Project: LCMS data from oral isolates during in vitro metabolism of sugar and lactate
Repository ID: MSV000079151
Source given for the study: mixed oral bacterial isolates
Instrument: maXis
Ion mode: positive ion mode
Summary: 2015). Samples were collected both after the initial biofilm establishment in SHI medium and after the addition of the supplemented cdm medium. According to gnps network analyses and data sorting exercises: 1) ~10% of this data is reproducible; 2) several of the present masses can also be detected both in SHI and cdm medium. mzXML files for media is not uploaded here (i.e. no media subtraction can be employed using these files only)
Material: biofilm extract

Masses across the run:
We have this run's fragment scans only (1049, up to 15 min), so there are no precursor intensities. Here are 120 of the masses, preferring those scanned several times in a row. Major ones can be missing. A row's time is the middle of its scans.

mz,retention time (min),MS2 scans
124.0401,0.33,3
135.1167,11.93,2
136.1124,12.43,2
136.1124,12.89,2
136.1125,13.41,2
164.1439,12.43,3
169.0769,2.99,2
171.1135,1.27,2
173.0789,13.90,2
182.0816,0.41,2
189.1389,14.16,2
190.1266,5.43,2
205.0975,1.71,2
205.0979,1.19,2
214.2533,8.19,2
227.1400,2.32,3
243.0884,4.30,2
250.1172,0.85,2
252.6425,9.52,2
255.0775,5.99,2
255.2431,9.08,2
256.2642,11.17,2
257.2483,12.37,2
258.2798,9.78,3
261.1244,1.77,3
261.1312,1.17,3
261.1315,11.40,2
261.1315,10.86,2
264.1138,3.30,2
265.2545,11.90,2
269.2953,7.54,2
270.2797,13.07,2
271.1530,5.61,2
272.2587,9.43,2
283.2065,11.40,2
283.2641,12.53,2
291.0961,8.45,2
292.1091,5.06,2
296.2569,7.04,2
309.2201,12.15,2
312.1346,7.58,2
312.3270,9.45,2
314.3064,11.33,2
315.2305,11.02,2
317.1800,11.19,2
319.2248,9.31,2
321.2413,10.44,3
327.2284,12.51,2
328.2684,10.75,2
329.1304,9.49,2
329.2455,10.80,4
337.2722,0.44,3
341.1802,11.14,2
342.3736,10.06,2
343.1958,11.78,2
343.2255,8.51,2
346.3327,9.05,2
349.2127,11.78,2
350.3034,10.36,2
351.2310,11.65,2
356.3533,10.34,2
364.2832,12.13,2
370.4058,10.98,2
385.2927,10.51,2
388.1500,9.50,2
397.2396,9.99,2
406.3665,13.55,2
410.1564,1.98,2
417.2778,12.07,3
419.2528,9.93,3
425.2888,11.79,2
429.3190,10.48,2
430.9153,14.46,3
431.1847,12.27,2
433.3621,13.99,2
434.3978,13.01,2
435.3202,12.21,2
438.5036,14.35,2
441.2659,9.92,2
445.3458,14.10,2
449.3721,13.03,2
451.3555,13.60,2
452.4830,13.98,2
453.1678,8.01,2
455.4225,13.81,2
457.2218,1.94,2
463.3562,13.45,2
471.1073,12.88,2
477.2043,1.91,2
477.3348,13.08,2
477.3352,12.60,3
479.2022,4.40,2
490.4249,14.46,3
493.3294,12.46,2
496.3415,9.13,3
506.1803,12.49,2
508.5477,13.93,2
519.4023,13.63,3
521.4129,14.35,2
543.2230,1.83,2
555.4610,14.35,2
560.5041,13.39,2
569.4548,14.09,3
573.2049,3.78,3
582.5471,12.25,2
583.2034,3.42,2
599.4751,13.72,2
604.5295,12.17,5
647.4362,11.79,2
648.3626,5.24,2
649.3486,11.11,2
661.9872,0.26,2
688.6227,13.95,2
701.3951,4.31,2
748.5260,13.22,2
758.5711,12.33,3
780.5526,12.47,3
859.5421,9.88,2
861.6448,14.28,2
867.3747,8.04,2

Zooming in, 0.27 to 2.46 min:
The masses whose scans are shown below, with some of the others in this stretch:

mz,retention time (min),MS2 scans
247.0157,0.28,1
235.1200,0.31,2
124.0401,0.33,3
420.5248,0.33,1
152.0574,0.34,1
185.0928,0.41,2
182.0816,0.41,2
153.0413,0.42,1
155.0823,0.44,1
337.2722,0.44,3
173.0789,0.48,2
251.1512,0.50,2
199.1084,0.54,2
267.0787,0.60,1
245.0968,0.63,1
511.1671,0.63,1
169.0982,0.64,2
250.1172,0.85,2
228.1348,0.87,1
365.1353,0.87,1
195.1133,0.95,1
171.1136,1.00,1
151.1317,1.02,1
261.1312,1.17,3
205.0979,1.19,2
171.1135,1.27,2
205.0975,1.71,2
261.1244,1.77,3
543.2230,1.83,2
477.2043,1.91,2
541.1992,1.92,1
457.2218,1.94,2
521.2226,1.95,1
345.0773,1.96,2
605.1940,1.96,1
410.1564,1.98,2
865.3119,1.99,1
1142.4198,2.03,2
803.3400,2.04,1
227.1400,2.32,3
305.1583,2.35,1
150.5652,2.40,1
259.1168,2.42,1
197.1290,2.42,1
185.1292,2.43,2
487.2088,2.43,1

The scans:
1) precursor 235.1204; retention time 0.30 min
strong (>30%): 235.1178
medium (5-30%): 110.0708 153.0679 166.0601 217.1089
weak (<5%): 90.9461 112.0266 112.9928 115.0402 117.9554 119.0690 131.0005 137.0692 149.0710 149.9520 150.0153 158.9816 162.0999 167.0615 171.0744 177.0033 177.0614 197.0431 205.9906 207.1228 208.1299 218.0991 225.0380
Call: Tentatively Cyclo(his-pro), O=C1C(Cc2cnc[nH]2)N=C(O)C2CCCN12 (C11H14N4O2, [M+H]+).

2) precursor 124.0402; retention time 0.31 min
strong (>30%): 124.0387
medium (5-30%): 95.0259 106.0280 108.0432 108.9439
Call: Ion C6H6NO2+, likely [M+H]+ of C6H5NO2; structure open.

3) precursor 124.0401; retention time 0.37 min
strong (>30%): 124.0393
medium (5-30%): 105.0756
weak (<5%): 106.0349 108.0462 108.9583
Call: The ion is C6H6NO2+. This scan alone may not settle the call.

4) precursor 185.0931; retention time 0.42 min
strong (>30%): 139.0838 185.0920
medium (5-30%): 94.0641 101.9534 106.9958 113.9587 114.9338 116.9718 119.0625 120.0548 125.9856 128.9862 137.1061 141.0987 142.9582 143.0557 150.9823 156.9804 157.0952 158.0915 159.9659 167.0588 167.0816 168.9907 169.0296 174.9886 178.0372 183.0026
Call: Best ion formula, uncertain: C8H13N2O3+. Much of the strong signal is not assigned to this ion.

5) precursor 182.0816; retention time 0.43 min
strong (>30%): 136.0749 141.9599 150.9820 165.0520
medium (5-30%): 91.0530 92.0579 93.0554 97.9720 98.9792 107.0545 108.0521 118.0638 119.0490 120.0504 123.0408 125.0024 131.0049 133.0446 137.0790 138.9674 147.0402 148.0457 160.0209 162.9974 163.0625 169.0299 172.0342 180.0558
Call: Ion C9H12NO3+, likely [M+H]+ of C9H11NO3; structure open. Much of the strong signal is not assigned to this ion.

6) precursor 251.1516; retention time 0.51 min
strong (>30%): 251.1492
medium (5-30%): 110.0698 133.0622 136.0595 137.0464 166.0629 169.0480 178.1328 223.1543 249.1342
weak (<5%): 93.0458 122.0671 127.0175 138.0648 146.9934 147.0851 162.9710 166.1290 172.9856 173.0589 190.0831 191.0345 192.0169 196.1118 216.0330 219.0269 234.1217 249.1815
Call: Best ion formula, uncertain: C12H19N4O2+. This scan alone may not settle the call.

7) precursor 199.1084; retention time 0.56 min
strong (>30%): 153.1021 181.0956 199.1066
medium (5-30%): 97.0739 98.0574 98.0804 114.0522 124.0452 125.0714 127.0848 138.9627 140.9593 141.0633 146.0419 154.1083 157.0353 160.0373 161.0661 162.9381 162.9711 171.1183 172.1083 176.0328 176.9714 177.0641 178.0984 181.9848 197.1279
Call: Best ion formula, uncertain: C9H15N2O3+. Much of the strong signal is not assigned to this ion.

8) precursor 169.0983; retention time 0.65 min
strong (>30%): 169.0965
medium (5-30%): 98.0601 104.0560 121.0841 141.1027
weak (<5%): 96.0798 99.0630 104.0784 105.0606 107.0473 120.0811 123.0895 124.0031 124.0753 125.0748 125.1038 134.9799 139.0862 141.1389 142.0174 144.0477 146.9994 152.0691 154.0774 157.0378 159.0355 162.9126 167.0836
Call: Best ion formula, uncertain: C8H13N2O2+. Confidence 0.69.
Structure candidates for C8H12N2O2 [M+H]+, most likely first:
  Cyclo(-Ala-Pro), CC1N=C(O)C2CCCN2C1=O, p=0.12
  CC1C(=O)NC2(C)CCC(=O)N12, p=0.03
  other, p=0.85
Peaks:
  169.0965: C8H13N2O2+ precursor
  152.0691: C8H10NO2+ (loss of NH3)
  141.1027: C7H13N2O+ (loss of CO)
  139.0862: C7H11N2O+ (loss of CH2O)
  124.0753: C7H10NO+ (loss of CH3NO)
  107.0473: C7H7O+ (loss of CH6N2O)
  98.0601: C5H8NO+ (loss of C3H5NO)
  96.0798: C6H10N+ (loss of C2H3NO2)

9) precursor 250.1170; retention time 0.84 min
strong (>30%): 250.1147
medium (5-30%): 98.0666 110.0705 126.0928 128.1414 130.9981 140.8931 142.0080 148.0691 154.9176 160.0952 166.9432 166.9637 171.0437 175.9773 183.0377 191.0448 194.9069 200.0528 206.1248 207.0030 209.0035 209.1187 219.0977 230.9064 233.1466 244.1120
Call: Best ion formula, uncertain: C10H17N3NaO3+. Another ion of the same compound would help confirm this.

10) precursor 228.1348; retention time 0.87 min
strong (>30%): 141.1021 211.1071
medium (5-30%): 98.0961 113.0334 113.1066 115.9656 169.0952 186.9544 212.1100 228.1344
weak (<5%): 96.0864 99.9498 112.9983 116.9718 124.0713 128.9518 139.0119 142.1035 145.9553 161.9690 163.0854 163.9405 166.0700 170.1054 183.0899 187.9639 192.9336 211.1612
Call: Ion C10H18N3O3+, likely [M+H]+ of C10H17N3O3; structure open. Confidence 0.76.
Structure candidates for C10H17N3O3 [M+H]+, most likely first:
  CC(C)CC1NC(=O)C(CC(N)=O)NC1=O, p=0.11
  Cordycedipeptide A, CCC(C)C1NC(=O)C(CC(N)=O)NC1=O, p=0.09
  other, p=0.80
Peaks:
  228.1344: C10H18N3O3+ precursor
  211.1071: C10H15N2O3+ (loss of NH3)
  169.0952: C8H13N2O2+ (loss of C2H5NO)
  141.1021: C7H13N2O+ (loss of C3H5NO2)
  113.1066: C6H13N2+ (loss of C4H5NO3)
  113.0334: C4H5N2O2+ (loss of C6H13NO)
  98.0961: C6H12N+ (loss of C4H6N2O3)

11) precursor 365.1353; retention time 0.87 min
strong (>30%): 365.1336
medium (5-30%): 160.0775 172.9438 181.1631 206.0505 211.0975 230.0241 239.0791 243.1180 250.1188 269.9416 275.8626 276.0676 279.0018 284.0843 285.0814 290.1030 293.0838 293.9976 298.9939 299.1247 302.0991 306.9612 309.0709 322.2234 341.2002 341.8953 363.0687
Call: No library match. No confident formula. Mass differences fit C4H8 to 309.0709, C2H5NO2 to 290.1030.

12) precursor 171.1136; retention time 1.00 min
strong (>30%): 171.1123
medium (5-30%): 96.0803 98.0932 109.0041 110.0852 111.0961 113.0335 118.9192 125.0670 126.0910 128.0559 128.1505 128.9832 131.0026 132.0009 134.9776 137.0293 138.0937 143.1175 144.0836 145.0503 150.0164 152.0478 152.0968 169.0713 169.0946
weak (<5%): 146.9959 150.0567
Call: Ion C8H15N2O2+, likely [M+H]+ of C8H14N2O2; structure open.

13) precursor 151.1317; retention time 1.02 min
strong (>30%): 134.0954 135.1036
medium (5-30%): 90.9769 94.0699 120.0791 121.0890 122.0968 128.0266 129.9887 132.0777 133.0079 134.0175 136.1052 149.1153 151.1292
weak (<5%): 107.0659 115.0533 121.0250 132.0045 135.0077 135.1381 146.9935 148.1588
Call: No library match. No confident formula. Low-mass fragments fit 149.1153 C7H17O3+.

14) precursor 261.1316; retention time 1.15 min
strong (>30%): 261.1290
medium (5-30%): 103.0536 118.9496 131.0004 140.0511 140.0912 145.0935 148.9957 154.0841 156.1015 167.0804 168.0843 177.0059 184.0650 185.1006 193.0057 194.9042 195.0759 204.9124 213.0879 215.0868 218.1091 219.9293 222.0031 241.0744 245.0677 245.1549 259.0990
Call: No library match. No confident formula. Mass differences fit C2H6O to 215.0868. Low-mass fragments fit 140.0912 C5H10N5+.

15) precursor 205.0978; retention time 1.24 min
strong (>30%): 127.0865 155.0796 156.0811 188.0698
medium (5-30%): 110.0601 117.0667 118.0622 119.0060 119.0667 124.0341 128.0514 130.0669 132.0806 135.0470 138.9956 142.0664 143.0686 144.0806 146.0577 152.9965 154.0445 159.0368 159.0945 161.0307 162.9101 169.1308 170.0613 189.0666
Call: [M+H]+ of C11H12N2O2; a weak lead is Tryptophan, NC(Cc1c[nH]c2ccccc12)C(=O)O or something close to it.

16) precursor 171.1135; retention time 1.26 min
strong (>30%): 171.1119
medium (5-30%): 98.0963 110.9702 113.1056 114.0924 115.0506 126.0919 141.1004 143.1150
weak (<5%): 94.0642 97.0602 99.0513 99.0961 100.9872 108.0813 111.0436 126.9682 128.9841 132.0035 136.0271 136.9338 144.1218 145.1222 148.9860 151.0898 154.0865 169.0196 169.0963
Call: Ion C8H15N2O2+, likely [M+H]+ of C8H14N2O2; structure open.

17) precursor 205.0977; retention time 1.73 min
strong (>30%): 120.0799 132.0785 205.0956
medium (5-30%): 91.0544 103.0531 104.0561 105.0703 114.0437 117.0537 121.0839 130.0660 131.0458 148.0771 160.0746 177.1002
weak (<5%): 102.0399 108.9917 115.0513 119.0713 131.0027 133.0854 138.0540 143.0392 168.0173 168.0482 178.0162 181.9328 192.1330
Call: [M+H]+ of C11H12N2O2; a weak lead is O=C1CNC(=O)C(Cc2ccccc2)N1 or something close to it. Confidence 0.54.
Peaks:
  205.0956: C11H13N2O2+ precursor
  177.1002: C10H13N2O+ (loss of CO)
  160.0746: C10H10NO+ (loss of CH3NO)
  148.0771: C9H10NO+ (loss of C2H3NO)
  130.0660: C9H8N+ (loss of C2H5NO2)
  120.0799: C8H10N+ (loss of C3H3NO2)
  105.0703: C8H9+ (loss of C3H4N2O2)
  103.0531: C8H7+ (loss of C3H6N2O2)
  91.0544: C7H7+ (loss of C4H6N2O2)

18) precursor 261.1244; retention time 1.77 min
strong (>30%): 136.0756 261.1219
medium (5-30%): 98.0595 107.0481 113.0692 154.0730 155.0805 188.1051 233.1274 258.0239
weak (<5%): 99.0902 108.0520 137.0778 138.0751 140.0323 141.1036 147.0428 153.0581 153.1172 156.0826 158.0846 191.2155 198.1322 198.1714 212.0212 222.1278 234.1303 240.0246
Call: [M+H]+ of C14H16N2O3; a weak lead is cyclo(tyrosyl-prolyl), O=C1NC(Cc2ccc(O)cc2)C(=O)N2CCCC12 or something close to it. Confidence 0.57. Likely class: Carboxylic acids and derivatives.
Peaks:
  261.1219: C14H17N2O3+ precursor
  233.1274: C13H17N2O2+ (loss of CO)
  188.1051: C12H14NO+ (loss of C2H3NO2)
  155.0805: C7H11N2O2+ (loss of C7H6O)
  147.0428: C9H7O2+ (loss of C5H10N2O)
  141.1036: C7H13N2O+ (loss of C7H4O2)
  140.0323: C6H6NO3+ (loss of C8H11N)
  136.0756: C8H10NO+ (loss of C6H7NO2)
  113.0692: C5H9N2O+ (loss of C9H8O2)
  107.0481: C7H7O+ (loss of C7H10N2O2)
  99.0902: C5H11N2+ (loss of C9H6O3)
  98.0595: C5H8NO+ (loss of C9H9NO2)

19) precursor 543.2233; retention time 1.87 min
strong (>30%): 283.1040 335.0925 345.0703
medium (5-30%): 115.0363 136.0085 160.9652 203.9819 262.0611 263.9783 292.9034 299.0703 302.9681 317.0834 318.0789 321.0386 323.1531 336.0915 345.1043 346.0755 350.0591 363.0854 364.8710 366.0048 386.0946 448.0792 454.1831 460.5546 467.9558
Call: Elutes with scan 18, and together they fit one molecule, C14H16N2O3, as [M+H]+ there and [2M+Na]+ here. So this ion is probably C28H32N4NaO6+.
Peaks:
  386.0946: C21H17NNaO5+ (loss of C7H15N3O)
  350.0591: C17H13NNaO6+ (loss of C11H19N3)
  345.0703: C19H14NaO5+ (loss of C9H18N4O)
  336.0915: C16H15N3NaO4+
  318.0789: C19H12NO4+
  115.0363: C3H8NaO3+

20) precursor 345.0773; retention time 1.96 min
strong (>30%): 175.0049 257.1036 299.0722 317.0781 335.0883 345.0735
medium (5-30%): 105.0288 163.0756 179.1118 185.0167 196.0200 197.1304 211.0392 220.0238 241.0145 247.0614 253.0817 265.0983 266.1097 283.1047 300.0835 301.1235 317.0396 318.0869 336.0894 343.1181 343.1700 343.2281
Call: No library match. No confident formula. Mass differences fit CO to 317.0781, CH2O2 to 299.0722.

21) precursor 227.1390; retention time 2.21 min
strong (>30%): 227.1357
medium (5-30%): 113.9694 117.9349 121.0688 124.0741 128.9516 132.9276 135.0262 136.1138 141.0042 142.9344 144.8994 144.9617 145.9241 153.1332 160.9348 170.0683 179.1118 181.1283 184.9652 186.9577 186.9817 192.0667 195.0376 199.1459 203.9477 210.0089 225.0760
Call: The ion is C11H19N2O3+. This scan alone may not settle the call. Much of the strong signal is not assigned to this ion.

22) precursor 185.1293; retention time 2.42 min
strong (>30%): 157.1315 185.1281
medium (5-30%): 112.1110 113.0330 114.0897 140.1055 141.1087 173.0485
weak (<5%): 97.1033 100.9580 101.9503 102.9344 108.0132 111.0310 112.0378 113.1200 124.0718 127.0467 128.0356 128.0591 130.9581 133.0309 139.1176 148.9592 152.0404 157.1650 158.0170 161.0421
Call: Best ion formula, uncertain: C9H17N2O2+. Confidence 0.83.
Structure candidates for C9H16N2O2 [M+H]+, most likely first:
  3-methyl-6-(2-methylpropyl)piperazine-2,5-dione, CC(C)CC1NC(=O)C(C)NC1=O, p=0.14
  3-[(2S)-Butan-2-yl]-6-methylpiperazine-2,5-dione, CCC(C)C1NC(=O)C(C)NC1=O, p=0.08
  other, p=0.78
Peaks:
  185.1281: C9H17N2O2+ precursor
  157.1315: C8H17N2O+ (loss of CO)
  140.1055: C8H14NO+ (loss of CH3NO)
  114.0897: C6H12NO+ (loss of C3H5NO)
  113.0330: C4H5N2O2+ (loss of C5H12)
  112.1110: C7H14N+ (loss of C2H3NO2)
  112.0378: C5H6NO2+ (loss of C4H11N)

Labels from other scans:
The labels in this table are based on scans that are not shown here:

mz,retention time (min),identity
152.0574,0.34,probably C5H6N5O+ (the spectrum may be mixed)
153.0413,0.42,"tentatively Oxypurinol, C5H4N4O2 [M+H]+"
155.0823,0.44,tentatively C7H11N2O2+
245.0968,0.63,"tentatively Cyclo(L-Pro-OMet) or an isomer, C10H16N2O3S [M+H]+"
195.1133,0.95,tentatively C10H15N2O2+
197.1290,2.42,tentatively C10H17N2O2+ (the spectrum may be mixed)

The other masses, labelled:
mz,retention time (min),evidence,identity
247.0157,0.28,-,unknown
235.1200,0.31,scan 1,"tentatively Cyclo(his-pro), C11H14N4O2 [M+H]+"
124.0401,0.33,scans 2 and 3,probably C6H5NO2 [M+H]+
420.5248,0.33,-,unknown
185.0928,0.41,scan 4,tentatively C8H13N2O3+ (the spectrum may be mixed)
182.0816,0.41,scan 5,probably C9H11NO3 [M+H]+ (the spectrum may be mixed)
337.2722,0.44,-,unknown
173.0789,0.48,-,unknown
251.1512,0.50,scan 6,tentatively C12H19N4O2+
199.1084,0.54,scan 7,tentatively C9H15N2O3+ (the spectrum may be mixed)
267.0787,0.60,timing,probably [M+Na]+ of the molecule that gives 245.0968 (tentatively Cyclo(L-Pro-OMet) or an isomer)
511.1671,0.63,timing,probably [2M+Na]+ of the molecule that gives 245.0968 (tentatively Cyclo(L-Pro-OMet) or an isomer)
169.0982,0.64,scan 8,tentatively C8H13N2O2+
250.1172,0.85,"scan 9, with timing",probably [M+Na]+ of the molecule that gives 228.1348 (C10H17N3O3)
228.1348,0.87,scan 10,probably C10H17N3O3 [M+H]+
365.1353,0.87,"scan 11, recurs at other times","unknown (perhaps background, or a peak's tail)"
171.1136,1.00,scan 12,probably C8H14N2O2 [M+H]+
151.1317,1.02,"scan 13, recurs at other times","unknown (perhaps background, or a peak's tail)"
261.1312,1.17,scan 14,unknown
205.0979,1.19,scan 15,"tentatively Tryptophan or an isomer, C11H12N2O2 [M+H]+"
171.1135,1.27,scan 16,probably C8H14N2O2 [M+H]+
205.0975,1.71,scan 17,"tentatively O=C1CNC(=O)C(Cc2ccccc2)N1 or an isomer, C11H12N2O2 [M+H]+"
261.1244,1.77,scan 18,"tentatively cyclo(tyrosyl-prolyl) or an isomer, C14H16N2O3 [M+H]+"
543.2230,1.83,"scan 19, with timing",probably [2M+Na]+ of the molecule that gives 261.1244 (tentatively cyclo(tyrosyl-prolyl) or an isomer)
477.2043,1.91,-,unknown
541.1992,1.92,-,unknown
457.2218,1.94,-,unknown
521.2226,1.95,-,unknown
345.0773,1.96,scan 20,unknown
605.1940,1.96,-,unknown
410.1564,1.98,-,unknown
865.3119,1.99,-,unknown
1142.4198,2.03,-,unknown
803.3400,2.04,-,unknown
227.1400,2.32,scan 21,probably C11H19N2O3+ (the spectrum may be mixed)
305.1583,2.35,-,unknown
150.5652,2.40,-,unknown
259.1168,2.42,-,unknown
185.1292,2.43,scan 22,tentatively C9H17N2O2+
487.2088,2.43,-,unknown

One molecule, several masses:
- At 0.63 min, 3 masses probably come from one molecule, tentatively Cyclo(L-Pro-OMet) or an isomer (C10H16N2O3S): 245.0968 [M+H]+, 267.0787 [M+Na]+ and 511.1671 [2M+Na]+.
- At 0.87 min, 2 masses probably come from one molecule, C10H17N3O3: 228.1348 [M+H]+ and 250.1172 [M+Na]+.
- At 1.77 min, 2 masses probably come from one molecule, tentatively cyclo(tyrosyl-prolyl) or an isomer (C14H16N2O3): 261.1244 [M+H]+ and 543.2230 [2M+Na]+.